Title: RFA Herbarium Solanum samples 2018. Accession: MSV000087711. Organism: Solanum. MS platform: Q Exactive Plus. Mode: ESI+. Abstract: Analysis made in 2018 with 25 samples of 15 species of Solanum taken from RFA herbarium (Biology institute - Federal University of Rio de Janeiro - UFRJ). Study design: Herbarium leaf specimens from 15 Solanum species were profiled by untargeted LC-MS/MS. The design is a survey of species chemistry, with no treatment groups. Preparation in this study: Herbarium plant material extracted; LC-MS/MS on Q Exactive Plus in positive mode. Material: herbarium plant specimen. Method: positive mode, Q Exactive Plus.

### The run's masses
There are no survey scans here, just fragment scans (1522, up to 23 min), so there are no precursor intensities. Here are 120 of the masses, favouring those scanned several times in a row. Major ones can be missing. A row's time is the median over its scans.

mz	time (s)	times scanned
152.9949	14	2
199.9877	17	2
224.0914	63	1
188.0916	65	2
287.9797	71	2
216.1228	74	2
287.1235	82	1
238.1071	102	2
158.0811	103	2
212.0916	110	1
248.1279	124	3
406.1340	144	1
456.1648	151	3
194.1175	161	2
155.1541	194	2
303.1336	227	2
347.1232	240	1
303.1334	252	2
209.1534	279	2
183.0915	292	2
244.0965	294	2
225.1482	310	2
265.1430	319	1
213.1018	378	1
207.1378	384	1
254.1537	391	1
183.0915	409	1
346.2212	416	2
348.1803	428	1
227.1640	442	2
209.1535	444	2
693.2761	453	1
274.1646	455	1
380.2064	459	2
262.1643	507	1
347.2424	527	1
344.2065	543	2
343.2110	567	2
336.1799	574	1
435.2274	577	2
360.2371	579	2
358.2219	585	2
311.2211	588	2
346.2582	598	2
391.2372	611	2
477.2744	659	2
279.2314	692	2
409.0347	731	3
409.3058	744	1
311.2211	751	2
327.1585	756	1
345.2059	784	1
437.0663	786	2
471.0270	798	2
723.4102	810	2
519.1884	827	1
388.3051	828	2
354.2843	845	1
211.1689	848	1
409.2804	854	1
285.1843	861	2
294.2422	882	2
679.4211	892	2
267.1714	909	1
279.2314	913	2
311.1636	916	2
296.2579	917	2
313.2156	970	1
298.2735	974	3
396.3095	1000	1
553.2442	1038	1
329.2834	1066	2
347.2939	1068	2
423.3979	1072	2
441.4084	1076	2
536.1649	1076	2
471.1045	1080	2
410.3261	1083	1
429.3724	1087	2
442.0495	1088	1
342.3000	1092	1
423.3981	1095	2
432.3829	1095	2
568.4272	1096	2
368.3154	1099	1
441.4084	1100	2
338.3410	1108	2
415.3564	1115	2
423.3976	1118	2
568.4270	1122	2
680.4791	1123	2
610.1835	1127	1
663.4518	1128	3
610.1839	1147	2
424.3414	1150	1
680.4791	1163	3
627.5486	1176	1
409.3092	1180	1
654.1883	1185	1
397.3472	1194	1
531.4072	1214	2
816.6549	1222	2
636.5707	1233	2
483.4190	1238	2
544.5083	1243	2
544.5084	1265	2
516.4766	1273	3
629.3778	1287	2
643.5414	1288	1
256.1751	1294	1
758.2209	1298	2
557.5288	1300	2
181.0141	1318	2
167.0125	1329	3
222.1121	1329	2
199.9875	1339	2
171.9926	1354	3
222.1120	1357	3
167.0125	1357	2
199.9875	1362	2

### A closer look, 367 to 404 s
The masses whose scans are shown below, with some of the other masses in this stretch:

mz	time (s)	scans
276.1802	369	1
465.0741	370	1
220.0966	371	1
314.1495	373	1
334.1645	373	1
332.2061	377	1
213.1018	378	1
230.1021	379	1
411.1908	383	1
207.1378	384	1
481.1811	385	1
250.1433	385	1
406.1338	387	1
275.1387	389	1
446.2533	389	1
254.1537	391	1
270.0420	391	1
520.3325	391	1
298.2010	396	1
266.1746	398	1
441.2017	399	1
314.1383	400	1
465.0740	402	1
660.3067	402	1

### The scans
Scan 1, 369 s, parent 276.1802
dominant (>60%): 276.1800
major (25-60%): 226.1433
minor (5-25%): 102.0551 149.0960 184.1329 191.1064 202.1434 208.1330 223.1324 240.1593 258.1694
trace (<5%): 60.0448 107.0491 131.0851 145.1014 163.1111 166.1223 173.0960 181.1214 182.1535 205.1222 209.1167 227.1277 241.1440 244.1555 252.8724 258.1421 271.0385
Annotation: C13H26NO5+; most likely C13H25NO5 as [M+H]+. No structure assigned.
Assigned peaks:
- 276.1800 precursor
- 258.1694 C13H24NO4+
- 240.1593 C13H22NO3+
- 227.1277 C12H19O4+
- 226.1433 C12H20NO3+
- 223.1324 C13H19O3+
- 209.1167 C12H17O3+
- 208.1330 C12H18NO2+
- 202.1434 C10H20NO3+
- 191.1064 C12H15O2+
- 184.1329 C10H18NO2+
- 182.1535 C11H20NO+
- 173.0960 C12H13O+
- 163.1111 C11H15O+
- 149.0960 C10H13O+
- 145.1014 C11H13+
- 107.0491 C7H7O+
- 102.0551 C4H8NO2+

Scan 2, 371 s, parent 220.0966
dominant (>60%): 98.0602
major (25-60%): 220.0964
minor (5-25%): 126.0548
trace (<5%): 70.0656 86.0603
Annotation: The ion is C12H14NO3+.
Assigned peaks:
- 220.0964 precursor
- 126.0548 C6H8NO2+
- 98.0602 C5H8NO+

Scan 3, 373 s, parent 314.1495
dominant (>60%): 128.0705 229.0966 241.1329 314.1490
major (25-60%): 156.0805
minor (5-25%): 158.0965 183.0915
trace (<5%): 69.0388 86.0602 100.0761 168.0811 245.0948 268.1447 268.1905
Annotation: C17H20N3O3+; most likely C17H19N3O3 as [M+H]+. No structure assigned.
Assigned peaks:
- 314.1490 precursor
- 241.1329 C15H17N2O+
- 229.0966 C13H13N2O2+
- 183.0915 C12H11N2+
- 158.0965 C11H12N+
- 156.0805 C11H10N+
- 128.0705 C6H10NO2+
- 86.0602 C4H8NO+

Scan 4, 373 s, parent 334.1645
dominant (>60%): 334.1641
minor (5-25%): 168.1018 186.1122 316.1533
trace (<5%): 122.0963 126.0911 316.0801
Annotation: The ion is C18H24NO5+.
Assigned peaks:
- 334.1641 precursor
- 316.1533 C18H22NO4+
- 186.1122 C9H16NO3+
- 168.1018 C9H14NO2+
- 126.0911 C7H12NO+
- 122.0963 C8H12N+

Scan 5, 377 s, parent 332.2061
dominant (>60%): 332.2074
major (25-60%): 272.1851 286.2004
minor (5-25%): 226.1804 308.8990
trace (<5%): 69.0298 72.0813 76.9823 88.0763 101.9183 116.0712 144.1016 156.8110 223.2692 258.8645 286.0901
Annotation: C16H30NO6+; most likely C16H29NO6 as [M+H]+. No structure assigned. Class: Carboxylic acids and derivatives.
Assigned peaks:
- 332.2074 precursor
- 286.2004 C15H28NO4+
- 272.1851 C14H26NO4+
- 226.1804 C13H24NO2+
- 144.1016 C7H14NO2+
- 116.0712 C5H10NO2+
- 88.0763 C4H10NO+
- 72.0813 C4H10N+
Chance of each structure for C16H29NO6 [M+H]+:
- 2-(1-carboxyundecylamino)butanedioic acid, CCCCCCCCCCC(NC(CC(=O)O)C(=O)O)C(=O)O (14%)
- other (86%)

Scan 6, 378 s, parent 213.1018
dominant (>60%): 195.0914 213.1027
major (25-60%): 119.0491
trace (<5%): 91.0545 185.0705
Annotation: C13H13N2O+; most likely C13H12N2O as [M+H]+. No structure assigned.
Assigned peaks:
- 213.1027 precursor
- 195.0914 C13H11N2+
- 119.0491 C8H7O+
- 91.0545 C7H7+

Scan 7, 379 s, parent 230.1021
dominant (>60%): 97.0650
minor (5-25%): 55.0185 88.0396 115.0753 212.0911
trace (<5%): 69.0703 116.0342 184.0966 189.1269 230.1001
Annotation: C10H16NO5+; most likely C10H15NO5 as [M+H]+. No structure assigned.
Assigned peaks:
- 230.1001 precursor
- 212.0911 C10H14NO4+
- 116.0342 C4H6NO3+
- 115.0753 C6H11O2+
- 97.0650 C6H9O+
- 88.0396 C3H6NO2+
- 55.0185 C3H3O+
Chance of each structure for C10H15NO5 [M+H]+:
- CCCC=CC(=O)NC(CC(=O)O)C(=O)O (in silico) (20%)
- other (80%)

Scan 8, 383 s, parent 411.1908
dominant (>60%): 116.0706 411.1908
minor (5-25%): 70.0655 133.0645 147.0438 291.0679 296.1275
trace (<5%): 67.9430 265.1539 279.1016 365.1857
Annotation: C23H27N2O5+; most likely C23H26N2O5 as [M+H]+. No structure assigned. Class: Carboxylic acids and derivatives.
Assigned peaks:
- 411.1908 precursor
- 365.1857 C22H25N2O3+
- 296.1275 C18H18NO3+
- 265.1539 C14H21N2O3+
- 147.0438 C9H7O2+
- 133.0645 C9H9O+
- 116.0706 C5H10NO2+
- 70.0655 C4H8N+

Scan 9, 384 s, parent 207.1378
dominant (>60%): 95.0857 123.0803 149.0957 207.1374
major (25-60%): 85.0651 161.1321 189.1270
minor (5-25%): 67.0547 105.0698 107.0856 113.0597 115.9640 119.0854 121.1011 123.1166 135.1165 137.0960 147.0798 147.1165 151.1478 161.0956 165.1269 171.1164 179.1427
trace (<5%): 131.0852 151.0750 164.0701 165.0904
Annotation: The ion is C13H19O2+.
Assigned peaks:
- 207.1374 precursor
- 189.1270 C13H17O+
- 179.1427 C12H19O+
- 171.1164 C13H15+
- 165.1269 C11H17O+
- 165.0904 C10H13O2+
- 161.1321 C12H17+
- 161.0956 C11H13O+
- 151.1478 C11H19+
- 151.0750 C9H11O2+
- 149.0957 C10H13O+
- 147.1165 C11H15+
- 147.0798 C10H11O+
- 137.0960 C9H13O+
- 135.1165 C10H15+
- 131.0852 C10H11+
- 123.1166 C9H15+
- 123.0803 C8H11O+
- 121.1011 C9H13+
- 119.0854 C9H11+
- 113.0597 C6H9O2+
- 107.0856 C8H11+
- 105.0698 C8H9+
- 95.0857 C7H11+
- 85.0651 C5H9O+
- 67.0547 C5H7+

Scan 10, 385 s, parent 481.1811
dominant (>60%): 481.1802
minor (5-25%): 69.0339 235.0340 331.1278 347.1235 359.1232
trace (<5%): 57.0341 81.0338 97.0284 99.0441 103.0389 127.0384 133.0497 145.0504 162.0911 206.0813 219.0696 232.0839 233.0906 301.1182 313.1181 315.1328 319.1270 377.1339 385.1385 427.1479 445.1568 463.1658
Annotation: Neutral losses: C6H12O6 to 301.1182. Formula candidates: C22H29N2O10+ 0.68. Top candidate: [M+H]+ of C22H28N2O10. Under C22H29N2O10+: fragment formulas: 385.1385 C20H21N2O6+, 377.1339 C18H21N2O7+, 359.1232 C18H19N2O6+, 347.1235 C17H19N2O6+, 331.1278 C17H19N2O5+, 315.1328 C17H19N2O4+, 313.1181 C17H17N2O4+, 301.1182 C16H17N2O4+, 235.0340 C10H7N2O5+, 206.0813 C11H12NO3+, 162.0911 C10H12NO+, 127.0384 C6H7O3+, 103.0389 C4H7O3+, 99.0441 C5H7O2+, 97.0284 C5H5O2+, 81.0338 C5H5O+, 69.0339 C4H5O+, 57.0341 C3H5O+. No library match.

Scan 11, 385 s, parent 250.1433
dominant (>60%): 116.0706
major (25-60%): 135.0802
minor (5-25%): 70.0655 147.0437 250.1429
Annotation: The ion is C14H20NO3+.
Assigned peaks:
- 250.1429 precursor
- 147.0437 C9H7O2+
- 135.0802 C9H11O+
- 116.0706 C5H10NO2+
- 70.0655 C4H8N+

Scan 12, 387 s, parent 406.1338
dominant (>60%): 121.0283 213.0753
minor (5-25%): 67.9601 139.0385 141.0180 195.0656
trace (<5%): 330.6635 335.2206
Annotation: C16H24NO11+; most likely C16H20O11 as [M+NH4]+. No structure assigned. Class: Organooxygen compounds.
Assigned peaks:
- 213.0753 C10H13O5+
- 195.0656 C10H11O4+
- 141.0180 C6H5O4+
- 139.0385 C7H7O3+
- 121.0283 C7H5O2+

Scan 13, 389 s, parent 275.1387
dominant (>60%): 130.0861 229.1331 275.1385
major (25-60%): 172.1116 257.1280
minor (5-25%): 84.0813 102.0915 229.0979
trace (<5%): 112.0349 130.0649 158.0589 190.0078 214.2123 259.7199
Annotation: C15H19N2O3+; most likely C15H18N2O3 as [M+H]+. No structure assigned.
Assigned peaks:
- 275.1385 precursor
- 257.1280 C15H17N2O2+
- 229.1331 C14H17N2O+
- 172.1116 C12H14N+
- 130.0861 C6H12NO2+
- 102.0915 C5H12NO+
- 84.0813 C5H10N+
Chance of each structure for C15H18N2O3 [M+H]+:
- CC(C)C(NCC(=O)c1c[nH]c2ccccc12)C(=O)O (in silico) (12%)
- other (88%)

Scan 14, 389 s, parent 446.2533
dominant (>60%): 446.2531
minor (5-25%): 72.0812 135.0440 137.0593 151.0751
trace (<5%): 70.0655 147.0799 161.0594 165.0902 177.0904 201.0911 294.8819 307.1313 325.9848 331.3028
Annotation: Low-mass fragments fit 151.0751 C9H11O2+, 147.0799 C10H11O+, 70.0655 C4H8N+. Formula: undetermined. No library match.

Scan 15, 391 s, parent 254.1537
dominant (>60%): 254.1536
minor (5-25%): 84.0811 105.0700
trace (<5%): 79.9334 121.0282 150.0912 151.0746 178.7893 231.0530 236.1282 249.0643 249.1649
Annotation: C17H20NO+; most likely C17H19NO as [M+H]+. No structure assigned.
Assigned peaks:
- 254.1536 precursor
- 150.0912 C9H12NO+
- 105.0700 C8H9+
- 84.0811 C5H10N+
Chance of each structure for C17H19NO [M+H]+:
- 3-phenyl-N-(1-phenylethyl)propanamide, CC(NC(=O)CCc1ccccc1)c1ccccc1 (10%)
- other (90%)

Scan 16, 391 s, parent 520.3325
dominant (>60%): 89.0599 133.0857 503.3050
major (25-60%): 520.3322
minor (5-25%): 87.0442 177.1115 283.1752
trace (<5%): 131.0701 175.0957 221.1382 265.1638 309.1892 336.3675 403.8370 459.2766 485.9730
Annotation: [M+NH4]+ of C22H46O12. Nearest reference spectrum undecaethylene glycol, OCCOCCOCCOCCOCCOCCOCCOCCOCCOCCOCCO; the fit is partial, so an isomer is as likely. Compound class: Organic oxygen compounds > Organooxygen compounds.
Assigned peaks:
- 520.3322 precursor
- 503.3050 C22H47O12+
- 221.1382 C10H21O5+
- 177.1115 C8H17O4+
- 175.0957 C8H15O4+
- 133.0857 C6H13O3+
- 131.0701 C6H11O3+
- 89.0599 C4H9O2+
- 87.0442 C4H7O2+

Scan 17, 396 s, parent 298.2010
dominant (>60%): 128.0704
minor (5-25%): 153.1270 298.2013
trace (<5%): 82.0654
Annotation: C16H28NO4+; most likely C16H27NO4 as [M+H]+. No structure assigned.
Assigned peaks:
- 298.2013 precursor
- 153.1270 C10H17O+
- 128.0704 C6H10NO2+

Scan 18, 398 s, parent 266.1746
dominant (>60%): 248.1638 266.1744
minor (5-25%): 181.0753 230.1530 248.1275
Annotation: C15H24NO3+; most likely C15H23NO3 as [M+H]+. No structure assigned.
Assigned peaks:
- 266.1744 precursor
- 248.1638 C15H22NO2+
- 230.1530 C15H20NO+
Chance of each structure for C15H23NO3 [M+H]+:
- CC(C)c1ccc(C(O)CNCCCC(=O)O)cc1 (26%)
- 2-(hexylamino)-3-(4-hydroxyphenyl)propanoic acid, CCCCCCNC(Cc1ccc(O)cc1)C(=O)O (4%)
- other (70%)

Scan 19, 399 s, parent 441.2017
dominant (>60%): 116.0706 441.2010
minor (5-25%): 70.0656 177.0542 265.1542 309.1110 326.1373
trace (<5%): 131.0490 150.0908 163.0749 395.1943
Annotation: Best ion formula, uncertain: C24H29N2O6+.
Assigned peaks:
- 441.2010 precursor
- 309.1110 C19H17O4+
- 265.1542 C14H21N2O3+
- 177.0542 C10H9O3+
- 116.0706 C5H10NO2+
- 70.0656 C4H8N+

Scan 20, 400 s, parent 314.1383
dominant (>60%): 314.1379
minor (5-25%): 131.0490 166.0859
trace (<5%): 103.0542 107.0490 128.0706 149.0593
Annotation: The ion is C18H20NO4+.
Assigned peaks:
- 314.1379 precursor
- 166.0859 C9H12NO2+
- 149.0593 C9H9O2+
- 131.0490 C9H7O+
- 128.0706 C6H10NO2+
- 107.0490 C7H7O+
- 103.0542 C8H7+

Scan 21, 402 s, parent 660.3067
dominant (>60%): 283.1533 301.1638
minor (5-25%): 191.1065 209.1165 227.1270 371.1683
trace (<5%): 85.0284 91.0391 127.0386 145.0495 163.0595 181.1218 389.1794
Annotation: C27H50NO17+; most likely C27H46O17 as [M+NH4]+. No structure assigned.
Assigned peaks:
- 301.1638 C15H25O6+
- 283.1533 C15H23O5+
- 227.1270 C12H19O4+
- 209.1165 C12H17O3+
- 191.1065 C12H15O2+

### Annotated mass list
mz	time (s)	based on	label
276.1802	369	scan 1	probably C13H25NO5 [M+H]+
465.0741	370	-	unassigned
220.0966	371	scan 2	C12H14NO3+
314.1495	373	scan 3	probably C17H19N3O3 [M+H]+
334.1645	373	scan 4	C18H24NO5+
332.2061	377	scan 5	probably C16H29NO6 [M+H]+
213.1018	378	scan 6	probably C13H12N2O [M+H]+
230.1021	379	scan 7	probably C10H15NO5 [M+H]+
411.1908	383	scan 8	probably C23H26N2O5 [M+H]+
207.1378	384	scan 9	C13H19O2+
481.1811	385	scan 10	unassigned
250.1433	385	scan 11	C14H20NO3+
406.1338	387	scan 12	probably C16H20O11 [M+NH4]+
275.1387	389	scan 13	probably C15H18N2O3 [M+H]+
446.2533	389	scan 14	unassigned
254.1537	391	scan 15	probably C17H19NO [M+H]+
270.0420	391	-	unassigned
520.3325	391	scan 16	tentatively undecaethylene glycol or an isomer, C22H46O12 [M+NH4]+, usually a lab contaminant
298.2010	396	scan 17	probably C16H27NO4 [M+H]+
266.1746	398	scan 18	probably C15H23NO3 [M+H]+
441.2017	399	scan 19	tentatively C24H29N2O6+
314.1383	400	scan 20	C18H20NO4+
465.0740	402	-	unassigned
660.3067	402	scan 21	probably C27H46O17 [M+NH4]+